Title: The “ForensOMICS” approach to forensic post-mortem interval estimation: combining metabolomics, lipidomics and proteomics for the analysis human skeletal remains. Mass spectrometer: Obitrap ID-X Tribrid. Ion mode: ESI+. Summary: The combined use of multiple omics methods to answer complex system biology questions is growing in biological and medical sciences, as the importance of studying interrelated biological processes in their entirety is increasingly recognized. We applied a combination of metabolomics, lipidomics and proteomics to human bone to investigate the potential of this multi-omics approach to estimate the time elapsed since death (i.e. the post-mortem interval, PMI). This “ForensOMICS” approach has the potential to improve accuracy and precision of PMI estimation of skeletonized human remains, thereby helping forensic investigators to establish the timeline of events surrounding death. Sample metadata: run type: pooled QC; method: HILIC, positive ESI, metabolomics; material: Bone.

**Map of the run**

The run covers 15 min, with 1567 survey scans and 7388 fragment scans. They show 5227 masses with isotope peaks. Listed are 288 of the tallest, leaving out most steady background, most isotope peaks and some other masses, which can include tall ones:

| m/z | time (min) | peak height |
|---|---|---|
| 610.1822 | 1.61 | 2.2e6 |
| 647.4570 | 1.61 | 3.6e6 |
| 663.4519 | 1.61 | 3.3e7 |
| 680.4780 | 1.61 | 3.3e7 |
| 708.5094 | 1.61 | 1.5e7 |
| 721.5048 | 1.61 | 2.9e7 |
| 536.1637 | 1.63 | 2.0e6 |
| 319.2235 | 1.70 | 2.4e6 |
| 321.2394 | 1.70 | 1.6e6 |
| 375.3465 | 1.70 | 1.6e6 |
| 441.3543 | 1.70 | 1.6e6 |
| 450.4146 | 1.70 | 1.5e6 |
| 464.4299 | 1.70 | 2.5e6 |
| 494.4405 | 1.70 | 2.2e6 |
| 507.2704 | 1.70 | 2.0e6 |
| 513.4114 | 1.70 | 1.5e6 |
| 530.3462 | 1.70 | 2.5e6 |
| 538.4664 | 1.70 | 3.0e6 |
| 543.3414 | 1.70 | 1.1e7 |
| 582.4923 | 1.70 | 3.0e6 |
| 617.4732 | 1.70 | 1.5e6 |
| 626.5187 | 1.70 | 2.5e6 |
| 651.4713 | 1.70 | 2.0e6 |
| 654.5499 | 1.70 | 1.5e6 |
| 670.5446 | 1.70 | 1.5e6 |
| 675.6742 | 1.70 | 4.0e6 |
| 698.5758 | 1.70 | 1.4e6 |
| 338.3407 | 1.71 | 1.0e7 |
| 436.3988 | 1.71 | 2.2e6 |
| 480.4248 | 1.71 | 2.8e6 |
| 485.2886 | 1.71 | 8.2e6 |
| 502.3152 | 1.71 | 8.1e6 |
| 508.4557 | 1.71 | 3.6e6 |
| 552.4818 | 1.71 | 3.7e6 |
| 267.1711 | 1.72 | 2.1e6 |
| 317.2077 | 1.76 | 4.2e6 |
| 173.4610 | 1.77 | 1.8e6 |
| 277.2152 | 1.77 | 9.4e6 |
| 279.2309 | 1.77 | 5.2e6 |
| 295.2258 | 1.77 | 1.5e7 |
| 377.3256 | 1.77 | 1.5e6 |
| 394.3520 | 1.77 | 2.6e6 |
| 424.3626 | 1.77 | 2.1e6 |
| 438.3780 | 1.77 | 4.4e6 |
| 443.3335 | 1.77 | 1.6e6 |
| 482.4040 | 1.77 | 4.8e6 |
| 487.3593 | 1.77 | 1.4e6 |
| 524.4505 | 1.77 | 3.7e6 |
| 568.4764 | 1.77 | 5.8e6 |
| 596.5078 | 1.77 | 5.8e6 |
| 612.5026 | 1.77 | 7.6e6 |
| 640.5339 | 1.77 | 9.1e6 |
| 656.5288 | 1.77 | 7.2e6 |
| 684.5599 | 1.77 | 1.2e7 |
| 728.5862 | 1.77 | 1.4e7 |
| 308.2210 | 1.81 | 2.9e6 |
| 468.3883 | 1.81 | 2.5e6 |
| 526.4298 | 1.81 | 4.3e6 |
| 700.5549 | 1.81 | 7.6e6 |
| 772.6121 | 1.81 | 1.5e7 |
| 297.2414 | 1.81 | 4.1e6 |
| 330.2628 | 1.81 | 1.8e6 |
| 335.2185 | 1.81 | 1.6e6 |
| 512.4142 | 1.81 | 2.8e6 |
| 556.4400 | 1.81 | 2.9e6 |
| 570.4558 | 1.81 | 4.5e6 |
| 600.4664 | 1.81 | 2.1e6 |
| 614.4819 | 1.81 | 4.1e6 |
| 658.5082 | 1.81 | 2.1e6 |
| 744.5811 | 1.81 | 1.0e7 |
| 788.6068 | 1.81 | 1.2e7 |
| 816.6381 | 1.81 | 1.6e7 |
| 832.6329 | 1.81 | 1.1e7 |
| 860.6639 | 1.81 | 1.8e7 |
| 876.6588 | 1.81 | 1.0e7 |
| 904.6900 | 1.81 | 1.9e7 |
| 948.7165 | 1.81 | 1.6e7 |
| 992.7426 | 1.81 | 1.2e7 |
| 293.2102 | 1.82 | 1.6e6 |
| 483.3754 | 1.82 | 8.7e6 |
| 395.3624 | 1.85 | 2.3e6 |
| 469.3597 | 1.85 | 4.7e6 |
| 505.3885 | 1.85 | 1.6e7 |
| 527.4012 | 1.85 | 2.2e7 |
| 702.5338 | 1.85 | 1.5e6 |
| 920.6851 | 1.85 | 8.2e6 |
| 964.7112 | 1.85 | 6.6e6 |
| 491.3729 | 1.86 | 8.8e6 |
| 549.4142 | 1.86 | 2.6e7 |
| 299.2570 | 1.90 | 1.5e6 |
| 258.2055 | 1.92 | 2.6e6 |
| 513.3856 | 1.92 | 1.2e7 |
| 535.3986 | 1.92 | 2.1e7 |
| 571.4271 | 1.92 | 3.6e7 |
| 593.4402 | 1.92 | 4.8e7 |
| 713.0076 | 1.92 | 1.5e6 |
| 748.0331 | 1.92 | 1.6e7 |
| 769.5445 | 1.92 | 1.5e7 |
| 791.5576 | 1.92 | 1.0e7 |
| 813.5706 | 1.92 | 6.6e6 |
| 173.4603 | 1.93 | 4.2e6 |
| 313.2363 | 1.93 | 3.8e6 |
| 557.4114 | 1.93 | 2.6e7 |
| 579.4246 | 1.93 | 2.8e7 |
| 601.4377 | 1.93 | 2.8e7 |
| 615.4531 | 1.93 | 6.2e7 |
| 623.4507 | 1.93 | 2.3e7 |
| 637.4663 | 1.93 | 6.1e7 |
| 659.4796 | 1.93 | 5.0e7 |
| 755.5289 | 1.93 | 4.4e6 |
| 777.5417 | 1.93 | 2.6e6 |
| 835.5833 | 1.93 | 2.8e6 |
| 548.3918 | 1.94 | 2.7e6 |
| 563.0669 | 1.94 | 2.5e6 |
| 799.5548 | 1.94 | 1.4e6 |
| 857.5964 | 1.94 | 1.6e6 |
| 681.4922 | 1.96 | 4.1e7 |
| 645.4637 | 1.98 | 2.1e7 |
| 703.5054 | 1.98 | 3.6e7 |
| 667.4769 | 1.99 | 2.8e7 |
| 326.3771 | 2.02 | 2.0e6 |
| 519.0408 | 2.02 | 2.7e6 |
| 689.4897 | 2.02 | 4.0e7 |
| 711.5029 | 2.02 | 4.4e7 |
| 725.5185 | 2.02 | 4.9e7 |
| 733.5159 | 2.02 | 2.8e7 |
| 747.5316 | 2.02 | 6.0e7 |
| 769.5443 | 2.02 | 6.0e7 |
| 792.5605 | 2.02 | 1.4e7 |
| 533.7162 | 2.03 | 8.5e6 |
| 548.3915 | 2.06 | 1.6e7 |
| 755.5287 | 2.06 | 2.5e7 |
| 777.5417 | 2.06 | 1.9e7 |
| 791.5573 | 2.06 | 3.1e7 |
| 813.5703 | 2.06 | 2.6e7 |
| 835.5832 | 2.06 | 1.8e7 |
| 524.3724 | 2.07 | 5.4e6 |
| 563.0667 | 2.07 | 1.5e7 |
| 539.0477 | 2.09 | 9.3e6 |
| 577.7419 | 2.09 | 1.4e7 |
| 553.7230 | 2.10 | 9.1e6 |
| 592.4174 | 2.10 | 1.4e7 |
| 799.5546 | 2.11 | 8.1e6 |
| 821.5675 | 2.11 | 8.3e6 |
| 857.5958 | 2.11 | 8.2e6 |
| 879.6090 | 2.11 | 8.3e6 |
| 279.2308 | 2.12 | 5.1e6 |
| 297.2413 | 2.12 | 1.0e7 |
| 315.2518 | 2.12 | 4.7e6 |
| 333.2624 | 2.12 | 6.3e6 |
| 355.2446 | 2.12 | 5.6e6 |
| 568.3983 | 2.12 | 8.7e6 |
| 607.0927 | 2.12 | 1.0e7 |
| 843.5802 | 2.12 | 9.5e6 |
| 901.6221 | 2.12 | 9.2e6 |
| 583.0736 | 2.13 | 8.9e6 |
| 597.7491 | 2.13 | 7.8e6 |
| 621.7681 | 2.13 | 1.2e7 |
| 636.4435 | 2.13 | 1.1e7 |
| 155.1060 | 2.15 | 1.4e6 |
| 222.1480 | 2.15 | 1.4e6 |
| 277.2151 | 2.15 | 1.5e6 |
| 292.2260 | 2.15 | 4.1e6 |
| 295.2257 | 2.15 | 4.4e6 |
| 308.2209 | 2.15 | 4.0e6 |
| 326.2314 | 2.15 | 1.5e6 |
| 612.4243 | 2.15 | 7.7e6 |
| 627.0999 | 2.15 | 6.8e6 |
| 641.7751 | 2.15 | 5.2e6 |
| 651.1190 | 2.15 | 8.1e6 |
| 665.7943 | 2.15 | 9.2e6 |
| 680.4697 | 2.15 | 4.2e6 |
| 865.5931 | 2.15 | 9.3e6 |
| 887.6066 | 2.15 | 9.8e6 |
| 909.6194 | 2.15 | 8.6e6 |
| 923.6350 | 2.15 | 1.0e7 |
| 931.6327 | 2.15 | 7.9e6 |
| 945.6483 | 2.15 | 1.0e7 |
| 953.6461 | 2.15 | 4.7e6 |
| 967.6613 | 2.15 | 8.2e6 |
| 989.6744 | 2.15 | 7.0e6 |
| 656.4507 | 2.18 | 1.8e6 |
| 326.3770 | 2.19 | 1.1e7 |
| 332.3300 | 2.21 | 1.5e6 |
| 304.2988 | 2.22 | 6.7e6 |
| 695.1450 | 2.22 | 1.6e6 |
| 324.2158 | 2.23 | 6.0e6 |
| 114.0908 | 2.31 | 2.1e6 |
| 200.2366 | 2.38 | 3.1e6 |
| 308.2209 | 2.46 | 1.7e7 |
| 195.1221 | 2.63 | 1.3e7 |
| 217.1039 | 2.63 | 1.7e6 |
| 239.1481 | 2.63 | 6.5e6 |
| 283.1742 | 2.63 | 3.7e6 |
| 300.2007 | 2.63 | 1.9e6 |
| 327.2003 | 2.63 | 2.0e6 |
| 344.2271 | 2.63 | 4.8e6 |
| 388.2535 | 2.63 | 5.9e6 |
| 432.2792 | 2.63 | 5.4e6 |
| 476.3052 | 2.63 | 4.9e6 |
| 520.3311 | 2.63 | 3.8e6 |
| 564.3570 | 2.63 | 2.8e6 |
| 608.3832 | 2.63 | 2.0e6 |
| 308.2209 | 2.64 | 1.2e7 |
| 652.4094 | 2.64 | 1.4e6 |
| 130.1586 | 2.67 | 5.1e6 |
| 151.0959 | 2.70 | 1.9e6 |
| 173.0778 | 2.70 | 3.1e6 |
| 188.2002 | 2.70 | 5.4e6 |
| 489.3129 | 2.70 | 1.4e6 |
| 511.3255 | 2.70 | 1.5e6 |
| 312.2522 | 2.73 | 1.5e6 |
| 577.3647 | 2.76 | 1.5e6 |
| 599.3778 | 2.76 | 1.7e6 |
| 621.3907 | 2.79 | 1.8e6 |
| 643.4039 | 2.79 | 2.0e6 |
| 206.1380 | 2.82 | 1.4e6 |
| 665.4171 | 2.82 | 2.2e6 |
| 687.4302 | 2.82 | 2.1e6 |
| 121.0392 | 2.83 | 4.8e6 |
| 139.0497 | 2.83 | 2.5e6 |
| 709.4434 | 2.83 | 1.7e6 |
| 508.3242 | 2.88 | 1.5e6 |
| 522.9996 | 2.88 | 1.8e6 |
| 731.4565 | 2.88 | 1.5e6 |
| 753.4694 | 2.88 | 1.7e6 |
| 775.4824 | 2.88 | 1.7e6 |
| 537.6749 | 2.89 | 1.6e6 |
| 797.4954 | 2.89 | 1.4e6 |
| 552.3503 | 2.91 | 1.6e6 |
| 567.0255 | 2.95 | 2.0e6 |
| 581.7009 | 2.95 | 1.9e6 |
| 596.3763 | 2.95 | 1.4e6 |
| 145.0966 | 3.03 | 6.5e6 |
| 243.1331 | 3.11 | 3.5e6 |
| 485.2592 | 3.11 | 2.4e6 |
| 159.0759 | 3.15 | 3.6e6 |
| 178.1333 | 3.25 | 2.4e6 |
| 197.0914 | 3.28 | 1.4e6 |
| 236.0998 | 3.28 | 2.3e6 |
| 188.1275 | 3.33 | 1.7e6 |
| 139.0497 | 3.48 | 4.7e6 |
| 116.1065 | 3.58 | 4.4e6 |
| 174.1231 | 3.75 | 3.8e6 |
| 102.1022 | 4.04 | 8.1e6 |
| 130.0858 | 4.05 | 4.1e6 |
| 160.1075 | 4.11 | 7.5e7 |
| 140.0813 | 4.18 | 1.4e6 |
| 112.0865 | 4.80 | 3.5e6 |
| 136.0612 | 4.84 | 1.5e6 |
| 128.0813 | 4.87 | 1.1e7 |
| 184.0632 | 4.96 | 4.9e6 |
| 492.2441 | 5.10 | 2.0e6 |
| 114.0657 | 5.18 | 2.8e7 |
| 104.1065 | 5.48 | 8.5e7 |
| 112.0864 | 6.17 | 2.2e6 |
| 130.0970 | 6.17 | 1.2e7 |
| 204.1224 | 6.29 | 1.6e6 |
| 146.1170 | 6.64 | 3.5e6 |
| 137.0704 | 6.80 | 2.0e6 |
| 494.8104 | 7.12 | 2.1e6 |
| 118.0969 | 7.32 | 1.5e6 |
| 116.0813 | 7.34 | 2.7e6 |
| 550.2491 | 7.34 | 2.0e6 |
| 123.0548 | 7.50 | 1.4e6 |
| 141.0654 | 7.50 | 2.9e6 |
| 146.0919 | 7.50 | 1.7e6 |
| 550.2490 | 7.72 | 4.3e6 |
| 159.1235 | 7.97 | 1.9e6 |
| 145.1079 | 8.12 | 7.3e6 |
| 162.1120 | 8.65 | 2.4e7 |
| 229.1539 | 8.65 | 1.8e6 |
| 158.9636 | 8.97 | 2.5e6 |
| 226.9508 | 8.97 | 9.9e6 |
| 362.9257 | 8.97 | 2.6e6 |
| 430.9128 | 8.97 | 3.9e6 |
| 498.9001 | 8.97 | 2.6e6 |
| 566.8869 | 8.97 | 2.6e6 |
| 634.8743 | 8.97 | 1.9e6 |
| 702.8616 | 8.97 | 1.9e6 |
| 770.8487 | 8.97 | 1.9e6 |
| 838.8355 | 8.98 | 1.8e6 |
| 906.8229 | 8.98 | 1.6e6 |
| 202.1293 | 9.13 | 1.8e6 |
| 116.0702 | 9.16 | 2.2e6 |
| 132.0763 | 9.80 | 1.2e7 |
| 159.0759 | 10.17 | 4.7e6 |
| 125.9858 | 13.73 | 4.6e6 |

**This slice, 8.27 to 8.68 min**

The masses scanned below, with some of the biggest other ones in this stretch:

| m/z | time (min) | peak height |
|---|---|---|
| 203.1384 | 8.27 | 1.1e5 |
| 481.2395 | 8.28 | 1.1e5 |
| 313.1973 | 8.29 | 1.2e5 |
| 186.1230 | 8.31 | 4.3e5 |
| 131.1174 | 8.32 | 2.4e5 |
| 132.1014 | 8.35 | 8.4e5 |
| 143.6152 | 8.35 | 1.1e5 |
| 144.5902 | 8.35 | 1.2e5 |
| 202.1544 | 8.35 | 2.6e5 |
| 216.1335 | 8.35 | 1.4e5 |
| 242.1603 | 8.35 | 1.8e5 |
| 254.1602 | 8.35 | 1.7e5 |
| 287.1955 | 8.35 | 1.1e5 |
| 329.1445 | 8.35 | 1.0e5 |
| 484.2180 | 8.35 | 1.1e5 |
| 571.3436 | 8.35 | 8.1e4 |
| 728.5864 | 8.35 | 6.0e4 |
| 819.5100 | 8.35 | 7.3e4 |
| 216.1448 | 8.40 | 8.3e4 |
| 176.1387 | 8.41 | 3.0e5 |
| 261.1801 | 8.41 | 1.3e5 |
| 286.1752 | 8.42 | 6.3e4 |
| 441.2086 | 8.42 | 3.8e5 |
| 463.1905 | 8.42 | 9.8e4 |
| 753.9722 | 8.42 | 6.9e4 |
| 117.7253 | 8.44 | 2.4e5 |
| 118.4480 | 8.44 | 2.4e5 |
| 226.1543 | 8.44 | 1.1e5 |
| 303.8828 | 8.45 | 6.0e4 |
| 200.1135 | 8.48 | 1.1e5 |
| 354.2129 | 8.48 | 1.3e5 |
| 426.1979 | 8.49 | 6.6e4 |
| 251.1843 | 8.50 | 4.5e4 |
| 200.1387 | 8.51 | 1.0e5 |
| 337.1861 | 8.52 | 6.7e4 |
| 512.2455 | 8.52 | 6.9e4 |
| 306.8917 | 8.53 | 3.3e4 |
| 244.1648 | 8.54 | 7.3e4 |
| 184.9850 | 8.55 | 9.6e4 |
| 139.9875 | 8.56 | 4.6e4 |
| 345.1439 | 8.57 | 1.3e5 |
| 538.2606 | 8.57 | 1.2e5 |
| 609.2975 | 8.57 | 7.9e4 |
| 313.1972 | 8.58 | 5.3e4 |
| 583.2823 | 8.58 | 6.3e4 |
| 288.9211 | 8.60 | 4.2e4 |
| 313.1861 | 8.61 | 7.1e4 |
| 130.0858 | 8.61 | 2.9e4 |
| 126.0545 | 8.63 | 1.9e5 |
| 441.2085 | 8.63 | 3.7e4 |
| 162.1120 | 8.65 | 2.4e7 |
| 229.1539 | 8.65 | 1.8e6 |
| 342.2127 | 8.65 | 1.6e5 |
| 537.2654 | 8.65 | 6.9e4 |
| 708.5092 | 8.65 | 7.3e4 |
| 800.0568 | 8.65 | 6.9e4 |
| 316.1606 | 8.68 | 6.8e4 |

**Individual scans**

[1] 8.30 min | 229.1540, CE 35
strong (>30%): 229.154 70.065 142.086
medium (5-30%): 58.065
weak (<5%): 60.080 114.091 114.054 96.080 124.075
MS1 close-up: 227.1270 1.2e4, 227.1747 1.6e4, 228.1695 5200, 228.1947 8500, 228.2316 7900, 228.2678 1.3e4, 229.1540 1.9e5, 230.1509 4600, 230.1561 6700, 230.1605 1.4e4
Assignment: [M]+ of C11H21N2O3; best candidate, uncertain: Tmap, CC(C(=O)N1CCCC1C(=O)[O-])[N+](C)(C)C. Class: Carboxylic acids and derivatives.
Peaks:
- 58.065 = C3H8N+ loss of C8H13NO3
- 60.080 = C3H10N+ loss of C8H11NO3
- 70.065 = C4H8N+ loss of C7H13NO3
- 96.080 = C6H10N+ loss of C5H11NO3
- 114.054 = C5H8NO2+ loss of C6H13NO
- 114.091 = C6H12NO+ loss of C5H9NO2
- 124.075 = C7H10NO+ loss of C4H11NO2
- 142.086 = C7H12NO2+ loss of C4H9NO
- 229.154 = C11H21N2O3+ (precursor)
Possible structures for C11H20N2O3 [M]+ (probability):
- Tmap, CC(C(=O)N1CCCC1C(=O)[O-])[N+](C)(C)C 0.70
- none of these 0.30

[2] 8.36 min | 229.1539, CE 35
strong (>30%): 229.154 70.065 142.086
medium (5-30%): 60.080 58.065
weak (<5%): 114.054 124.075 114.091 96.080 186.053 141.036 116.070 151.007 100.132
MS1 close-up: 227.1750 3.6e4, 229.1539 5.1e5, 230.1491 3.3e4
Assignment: [M]+ of C11H21N2O3; best candidate, uncertain: Tmap, CC(C(=O)N1CCCC1C(=O)[O-])[N+](C)(C)C.
Peaks:
- 58.065 = C3H8N+ loss of C8H13NO3
- 60.080 = C3H10N+ loss of C8H11NO3
- 70.065 = C4H8N+ loss of C7H13NO3
- 96.080 = C6H10N+ loss of C5H11NO3
- 114.054 = C5H8NO2+ loss of C6H13NO
- 114.091 = C6H12NO+ loss of C5H9NO2
- 116.070 = C5H10NO2+ loss of C6H11NO
- 124.075 = C7H10NO+ loss of C4H11NO2
- 142.086 = C7H12NO2+ loss of C4H9NO
- 229.154 = C11H21N2O3+ (precursor)
Possible structures for C11H20N2O3 [M]+ (probability):
- Tmap, CC(C(=O)N1CCCC1C(=O)[O-])[N+](C)(C)C 0.69
- none of these 0.31

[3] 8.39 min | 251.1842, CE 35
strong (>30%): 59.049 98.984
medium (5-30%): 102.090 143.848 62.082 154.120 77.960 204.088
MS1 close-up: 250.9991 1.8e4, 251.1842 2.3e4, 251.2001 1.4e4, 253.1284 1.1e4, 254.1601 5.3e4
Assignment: The ion is C12H27O5+. This scan alone may not settle the call. Some main peaks are unassigned, so the spectrum may be mixed. The spectrum may be mixed.

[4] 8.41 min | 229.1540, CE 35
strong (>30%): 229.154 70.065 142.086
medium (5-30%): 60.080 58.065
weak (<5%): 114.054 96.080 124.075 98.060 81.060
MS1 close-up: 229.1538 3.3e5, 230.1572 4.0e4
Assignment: The ion is C11H21N2O3+.
Peaks:
- 58.065 = C3H8N+ loss of C8H13NO3
- 60.080 = C3H10N+ loss of C8H11NO3
- 70.065 = C4H8N+ loss of C7H13NO3
- 96.080 = C6H10N+ loss of C5H11NO3
- 98.060 = C5H8NO+ loss of C6H13NO2
- 114.054 = C5H8NO2+ loss of C6H13NO
- 124.075 = C7H10NO+ loss of C4H11NO2
- 142.086 = C7H12NO2+ loss of C4H9NO
- 229.154 = C11H21N2O3+ (precursor)

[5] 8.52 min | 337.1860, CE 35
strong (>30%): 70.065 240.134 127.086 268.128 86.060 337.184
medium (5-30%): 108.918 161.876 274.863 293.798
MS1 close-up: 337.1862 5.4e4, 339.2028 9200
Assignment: Likely formula C16H24N4O4 ([M+H]+, ion C16H25N4O4+).
Peaks:
- 70.065 = C4H8N+
- 86.060 = C4H8NO+
- 127.086 = C6H11N2O+
- 240.134 = C11H18N3O3+ loss of C5H7NO
- 268.128 = C12H18N3O4+ loss of C4H7N
- 337.184 = C16H25N4O4+ (precursor)

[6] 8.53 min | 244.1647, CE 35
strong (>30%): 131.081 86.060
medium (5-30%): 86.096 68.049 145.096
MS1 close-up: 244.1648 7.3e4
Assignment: Likely formula C11H21N3O3 ([M+H]+, ion C11H22N3O3+).
Peaks:
- 68.049 = C4H6N+ loss of C7H16N2O3
- 86.060 = C4H8NO+ loss of C7H14N2O2
- 86.096 = C5H12N+ loss of C6H10N2O3
- 131.081 = C5H11N2O2+ loss of C6H11NO
- 145.096 = C6H13N2O2+ loss of C5H9NO
Possible structures for C11H21N3O3 [M+H]+ (probability):
- CCC(C)C(N)C(=O)N1CC(O)CC1C(N)=O 0.07
- CC(C)CC(N)C(=O)N1CC(O)CC1C(N)=O (in silico) 0.03
- none of these 0.90

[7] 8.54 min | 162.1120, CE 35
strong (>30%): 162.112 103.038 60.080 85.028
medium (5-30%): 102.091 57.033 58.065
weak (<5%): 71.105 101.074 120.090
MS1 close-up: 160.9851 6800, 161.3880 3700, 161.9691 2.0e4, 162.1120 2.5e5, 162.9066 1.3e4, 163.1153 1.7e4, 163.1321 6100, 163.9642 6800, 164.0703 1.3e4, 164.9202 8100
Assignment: The ion is C7H16NO3+. Class: Organonitrogen compounds.
Peaks:
- 57.033 = C3H5O+ loss of C4H11NO2
- 58.065 = C3H8N+ loss of C4H8O3
- 60.080 = C3H10N+ loss of C4H6O3
- 85.028 = C4H5O2+
- 102.091 = C5H12NO+ loss of C2H4O2
- 103.038 = C4H7O3+ loss of C3H9N
- 162.112 = C7H16NO3+ (precursor)

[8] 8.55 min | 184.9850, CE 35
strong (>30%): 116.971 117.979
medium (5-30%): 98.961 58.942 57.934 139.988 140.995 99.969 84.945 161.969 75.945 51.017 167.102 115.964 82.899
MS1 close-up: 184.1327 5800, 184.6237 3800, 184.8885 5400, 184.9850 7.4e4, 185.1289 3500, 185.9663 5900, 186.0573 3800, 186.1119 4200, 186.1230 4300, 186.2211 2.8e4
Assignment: Reads as inorganic or metal-containing ion.

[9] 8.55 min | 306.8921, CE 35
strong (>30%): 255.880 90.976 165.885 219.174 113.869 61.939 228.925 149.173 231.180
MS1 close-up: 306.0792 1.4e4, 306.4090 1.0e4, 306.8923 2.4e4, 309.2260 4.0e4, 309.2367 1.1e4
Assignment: Reads as inorganic or metal-containing ion.

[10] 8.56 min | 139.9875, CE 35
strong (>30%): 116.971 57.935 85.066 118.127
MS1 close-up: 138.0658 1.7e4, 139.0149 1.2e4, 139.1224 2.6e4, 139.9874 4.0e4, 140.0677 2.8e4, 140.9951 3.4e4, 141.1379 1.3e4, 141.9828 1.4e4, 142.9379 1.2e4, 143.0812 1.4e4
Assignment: Reads as inorganic or metal-containing ion.

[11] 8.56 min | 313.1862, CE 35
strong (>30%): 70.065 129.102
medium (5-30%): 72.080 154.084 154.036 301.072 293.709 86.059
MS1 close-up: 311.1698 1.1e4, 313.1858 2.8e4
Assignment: Likely formula C14H24N4O4 ([M+H]+, ion C14H25N4O4+).
Peaks:
- 70.065 = C4H8N+
- 72.080 = C4H10N+
- 86.059 = C4H8NO+
- 129.102 = C6H13N2O+ loss of C8H12N2O3
- 154.036 = C6H6N2O3+•
- 154.084 = C6H10N4O+•

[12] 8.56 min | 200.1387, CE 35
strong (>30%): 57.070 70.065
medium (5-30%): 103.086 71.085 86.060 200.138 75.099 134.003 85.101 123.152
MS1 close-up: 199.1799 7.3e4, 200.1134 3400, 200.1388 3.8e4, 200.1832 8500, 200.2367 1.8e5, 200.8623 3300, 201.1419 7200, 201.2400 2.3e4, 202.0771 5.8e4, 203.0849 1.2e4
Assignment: Likely formula C9H17N3O2 ([M+H]+, ion C9H18N3O2+). The spectrum may be mixed.
Peaks:
- 57.070 = C4H9+ loss of C5H9N3O2
- 70.065 = C4H8N+ loss of C5H10N2O2
- 71.085 = C5H11+ loss of C4H7N3O2
- 85.101 = C6H13+ loss of C3H5N3O2
- 86.060 = C4H8NO+ loss of C5H10N2O
- 103.086 = C4H11N2O+ loss of C5H7NO
- 200.138 = C9H18N3O2+ (precursor)
Possible structures for C9H17N3O2 [M+H]+ (probability):
- N-(4-amino-4-oxobutyl)pyrrolidine-2-carboxamide, NC(=O)CCCNC(=O)C1CCCN1 0.19
- 2-amino-N-(4-amino-4-oxobutyl)pent-4-enamide, C=CCC(N)C(=O)NCCCC(N)=O 0.04
- none of these 0.77

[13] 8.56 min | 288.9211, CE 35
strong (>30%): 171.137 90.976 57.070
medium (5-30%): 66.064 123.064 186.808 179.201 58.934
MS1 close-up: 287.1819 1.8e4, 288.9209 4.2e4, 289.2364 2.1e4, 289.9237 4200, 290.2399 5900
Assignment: No confident formula. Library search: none.

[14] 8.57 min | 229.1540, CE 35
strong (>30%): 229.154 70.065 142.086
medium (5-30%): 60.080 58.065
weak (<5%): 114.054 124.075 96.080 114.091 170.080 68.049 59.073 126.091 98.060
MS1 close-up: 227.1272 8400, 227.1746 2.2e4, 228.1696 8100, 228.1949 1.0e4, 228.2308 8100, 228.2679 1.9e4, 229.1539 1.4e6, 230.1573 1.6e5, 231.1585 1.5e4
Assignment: [M]+ of C11H21N2O3, probably Tmap, CC(C(=O)N1CCCC1C(=O)[O-])[N+](C)(C)C.
Peaks:
- 58.065 = C3H8N+ loss of C8H13NO3
- 60.080 = C3H10N+ protonated trimethylamine
- 70.065 = C4H8N+ pyrrolinium (proline/pyrrolidine immonium)
- 96.080 = C6H10N+ loss of C5H11NO3
- 114.054 = C5H8NO2+ loss of C6H13NO
- 114.091 = C6H12NO+ loss of C5H9NO2
- 124.075 = C7H10NO+ loss of C4H11NO2
- 142.086 = C7H12NO2+ loss of C4H9NO
- 170.080 = C8H12NO3+ loss of C3H9N
- 229.154 = C11H21N2O3+ (precursor)
Possible structures for C11H20N2O3 [M]+ (probability):
- Tmap, CC(C(=O)N1CCCC1C(=O)[O-])[N+](C)(C)C 0.70
- none of these 0.30

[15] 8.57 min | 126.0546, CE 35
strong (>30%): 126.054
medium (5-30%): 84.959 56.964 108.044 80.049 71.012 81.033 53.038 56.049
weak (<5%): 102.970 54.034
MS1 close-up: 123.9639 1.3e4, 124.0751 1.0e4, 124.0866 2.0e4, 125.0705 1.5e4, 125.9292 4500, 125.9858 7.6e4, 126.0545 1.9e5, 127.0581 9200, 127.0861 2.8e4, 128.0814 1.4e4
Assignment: Likely formula C6H7NO2 ([M+H]+, ion C6H8NO2+).

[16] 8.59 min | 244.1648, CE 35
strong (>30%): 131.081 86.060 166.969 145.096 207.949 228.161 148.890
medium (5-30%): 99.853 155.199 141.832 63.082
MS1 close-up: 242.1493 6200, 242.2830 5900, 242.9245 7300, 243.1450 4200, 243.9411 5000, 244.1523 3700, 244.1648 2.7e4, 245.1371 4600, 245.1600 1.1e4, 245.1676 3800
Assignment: The ion is C11H22N3O3+. This scan alone may not settle the call.

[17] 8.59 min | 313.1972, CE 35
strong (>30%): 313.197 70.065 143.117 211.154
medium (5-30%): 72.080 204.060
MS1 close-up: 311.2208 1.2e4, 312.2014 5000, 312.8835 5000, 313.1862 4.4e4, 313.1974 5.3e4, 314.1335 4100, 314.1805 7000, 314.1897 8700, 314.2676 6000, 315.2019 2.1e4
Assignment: No confident formula. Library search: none.

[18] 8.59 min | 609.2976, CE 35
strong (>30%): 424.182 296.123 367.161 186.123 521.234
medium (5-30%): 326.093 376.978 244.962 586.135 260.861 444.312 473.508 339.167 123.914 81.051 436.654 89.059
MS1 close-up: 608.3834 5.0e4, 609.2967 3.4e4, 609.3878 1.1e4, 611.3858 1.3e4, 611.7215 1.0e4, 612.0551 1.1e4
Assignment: Tentative composition C26H41N8O9+. This scan alone may not settle the call.
Peaks:
- 89.059 = C4H9O2+
- 186.123 = C8H16N3O2+
- 326.093 = C8H16N5O9+
- 339.167 = C16H19N8O+
- 424.182 = C20H28N2O8+•

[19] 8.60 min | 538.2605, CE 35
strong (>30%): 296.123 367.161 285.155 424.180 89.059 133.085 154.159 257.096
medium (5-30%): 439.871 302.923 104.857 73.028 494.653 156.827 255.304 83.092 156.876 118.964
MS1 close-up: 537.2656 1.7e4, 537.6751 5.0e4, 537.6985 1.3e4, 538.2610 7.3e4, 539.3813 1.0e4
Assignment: No confident formula. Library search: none.

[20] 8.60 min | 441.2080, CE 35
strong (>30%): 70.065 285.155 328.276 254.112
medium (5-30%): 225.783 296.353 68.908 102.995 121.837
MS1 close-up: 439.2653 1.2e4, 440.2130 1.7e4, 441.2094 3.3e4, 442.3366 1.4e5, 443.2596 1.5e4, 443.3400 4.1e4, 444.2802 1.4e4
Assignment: Tentative composition C18H29N6O7+. Another ion of the same compound would help confirm this.
Peaks:
- 70.065 = C4H8N+
- 254.112 = C11H16N3O4+ loss of C7H13N3O3
- 285.155 = C12H21N4O4+ loss of C6H8N2O3

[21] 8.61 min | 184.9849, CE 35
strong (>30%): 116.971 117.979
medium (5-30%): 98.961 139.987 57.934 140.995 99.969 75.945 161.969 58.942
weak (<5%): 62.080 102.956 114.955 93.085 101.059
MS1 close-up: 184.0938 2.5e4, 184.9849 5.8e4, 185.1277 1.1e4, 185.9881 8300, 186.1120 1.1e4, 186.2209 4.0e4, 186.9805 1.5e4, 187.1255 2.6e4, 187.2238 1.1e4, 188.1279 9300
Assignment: Reads as inorganic or metal-containing ion.

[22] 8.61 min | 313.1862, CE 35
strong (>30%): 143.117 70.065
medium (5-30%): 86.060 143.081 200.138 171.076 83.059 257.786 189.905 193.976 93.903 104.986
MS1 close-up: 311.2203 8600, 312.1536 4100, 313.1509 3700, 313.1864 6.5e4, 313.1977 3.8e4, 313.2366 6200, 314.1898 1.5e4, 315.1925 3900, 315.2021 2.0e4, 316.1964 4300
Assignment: Likely formula C14H24N4O4 ([M+H]+, ion C14H25N4O4+).
Peaks:
- 70.065 = C4H8N+
- 83.059 = C4H7N2+
- 86.060 = C4H8NO+
- 143.081 = C6H11N2O2+ loss of C8H14N2O2
- 143.117 = C7H15N2O+ loss of C7H10N2O3
- 171.076 = C7H11N2O3+ loss of C7H14N2O
- 200.138 = C9H18N3O2+ loss of C5H7NO2

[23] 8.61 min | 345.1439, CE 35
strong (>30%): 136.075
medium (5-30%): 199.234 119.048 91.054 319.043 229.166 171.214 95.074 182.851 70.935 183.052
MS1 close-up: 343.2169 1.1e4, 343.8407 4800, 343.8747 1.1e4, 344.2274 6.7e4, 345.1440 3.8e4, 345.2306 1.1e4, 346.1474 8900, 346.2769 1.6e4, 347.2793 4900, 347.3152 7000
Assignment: [M+H]+ of C18H20N2O5; a weak lead is Tyr-Tyr, NC(Cc1ccc(O)cc1)C(=O)NC(Cc1ccc(O)cc1)C(=O)O or something close to it. This scan alone may not settle the call.
Peaks:
- 91.054 = C7H7+
- 119.048 = C8H7O+
- 136.075 = C8H10NO+

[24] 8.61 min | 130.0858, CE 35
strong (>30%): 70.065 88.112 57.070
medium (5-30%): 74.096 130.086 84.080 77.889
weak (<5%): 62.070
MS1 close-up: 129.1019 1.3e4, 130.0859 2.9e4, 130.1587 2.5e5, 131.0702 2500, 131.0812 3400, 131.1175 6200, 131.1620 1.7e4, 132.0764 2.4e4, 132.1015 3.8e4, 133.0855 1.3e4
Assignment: Likely formula C6H11NO2 ([M+H]+, ion C6H12NO2+).
Peaks:
- 57.070 = C4H9+ loss of C2H3NO2
- 70.065 = C4H8N+ loss of C2H4O2
- 74.096 = C4H12N+ loss of C2O2
- 84.080 = C5H10N+ loss of CH2O2
- 130.086 = C6H12NO2+ (precursor)
Possible structures for C6H11NO2 [M+H]+ (probability):
- 2-iminohexanoic acid, CCCCC(=N)C(=O)O 0.04
- 2-imino-3-methylpentanoic acid, CCC(C)C(=N)C(=O)O 0.04
- Pipecolic acid, O=C(O)C1CCCCN1 0.03
- none of these 0.89

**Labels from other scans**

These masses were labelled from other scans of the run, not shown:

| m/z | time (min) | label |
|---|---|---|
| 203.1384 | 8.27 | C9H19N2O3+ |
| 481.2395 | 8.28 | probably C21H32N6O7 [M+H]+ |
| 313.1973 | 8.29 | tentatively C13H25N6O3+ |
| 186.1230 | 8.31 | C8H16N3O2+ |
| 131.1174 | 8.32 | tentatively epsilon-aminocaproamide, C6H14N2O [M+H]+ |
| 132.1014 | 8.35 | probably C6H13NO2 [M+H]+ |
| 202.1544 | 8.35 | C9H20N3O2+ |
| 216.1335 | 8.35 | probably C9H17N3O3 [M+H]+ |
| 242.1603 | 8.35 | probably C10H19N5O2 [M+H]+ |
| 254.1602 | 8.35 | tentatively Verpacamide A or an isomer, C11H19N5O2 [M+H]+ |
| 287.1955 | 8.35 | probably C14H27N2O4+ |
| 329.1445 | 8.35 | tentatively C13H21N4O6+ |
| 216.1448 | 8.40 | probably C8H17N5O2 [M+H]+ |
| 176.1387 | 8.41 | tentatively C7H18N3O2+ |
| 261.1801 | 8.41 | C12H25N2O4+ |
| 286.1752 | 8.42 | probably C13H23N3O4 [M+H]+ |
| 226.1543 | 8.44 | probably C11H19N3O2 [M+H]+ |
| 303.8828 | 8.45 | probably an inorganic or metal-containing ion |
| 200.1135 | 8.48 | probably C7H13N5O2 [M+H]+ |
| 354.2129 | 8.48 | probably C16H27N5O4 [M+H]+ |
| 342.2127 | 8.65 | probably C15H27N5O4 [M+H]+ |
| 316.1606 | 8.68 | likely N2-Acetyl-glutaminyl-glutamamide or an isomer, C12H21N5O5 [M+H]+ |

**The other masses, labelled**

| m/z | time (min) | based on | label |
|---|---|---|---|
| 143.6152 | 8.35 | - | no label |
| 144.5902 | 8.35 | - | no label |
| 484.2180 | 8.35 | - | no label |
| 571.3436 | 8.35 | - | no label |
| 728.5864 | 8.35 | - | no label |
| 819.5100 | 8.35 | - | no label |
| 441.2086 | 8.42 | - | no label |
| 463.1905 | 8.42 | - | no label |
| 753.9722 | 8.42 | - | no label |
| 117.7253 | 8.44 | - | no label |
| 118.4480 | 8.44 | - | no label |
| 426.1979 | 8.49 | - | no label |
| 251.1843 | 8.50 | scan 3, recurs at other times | probably C12H27O5+ (the spectrum may be mixed) (perhaps background, or a peak's tail) |
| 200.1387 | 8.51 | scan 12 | probably C9H17N3O2 [M+H]+ (the spectrum may be mixed) |
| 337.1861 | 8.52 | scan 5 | probably C16H24N4O4 [M+H]+ |
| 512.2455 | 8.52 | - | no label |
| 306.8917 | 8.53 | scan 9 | probably an inorganic or metal-containing ion |
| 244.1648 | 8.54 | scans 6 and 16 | probably C11H21N3O3 [M+H]+ |
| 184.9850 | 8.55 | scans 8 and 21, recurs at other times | probably an inorganic or metal-containing ion (perhaps background, or a peak's tail) |
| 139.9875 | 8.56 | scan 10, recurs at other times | probably an inorganic or metal-containing ion (perhaps background, or a peak's tail) |
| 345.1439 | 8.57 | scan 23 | tentatively Tyr-Tyr or an isomer, C18H20N2O5 [M+H]+ |
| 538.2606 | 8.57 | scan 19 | no label |
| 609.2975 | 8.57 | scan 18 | tentatively C26H41N8O9+ |
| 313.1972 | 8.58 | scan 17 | no label |
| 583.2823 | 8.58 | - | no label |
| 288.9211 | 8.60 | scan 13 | no label |
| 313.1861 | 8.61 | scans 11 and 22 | probably C14H24N4O4 [M+H]+ |
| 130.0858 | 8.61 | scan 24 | probably C6H11NO2 [M+H]+ |
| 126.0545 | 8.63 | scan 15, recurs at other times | probably C6H7NO2 [M+H]+ (perhaps background, or a peak's tail) |
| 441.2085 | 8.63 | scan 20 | tentatively C18H29N6O7+ |
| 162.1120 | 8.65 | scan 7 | C7H16NO3+ |
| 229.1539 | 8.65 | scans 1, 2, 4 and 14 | likely Tmap, C11H21N2O3 [M]+ |
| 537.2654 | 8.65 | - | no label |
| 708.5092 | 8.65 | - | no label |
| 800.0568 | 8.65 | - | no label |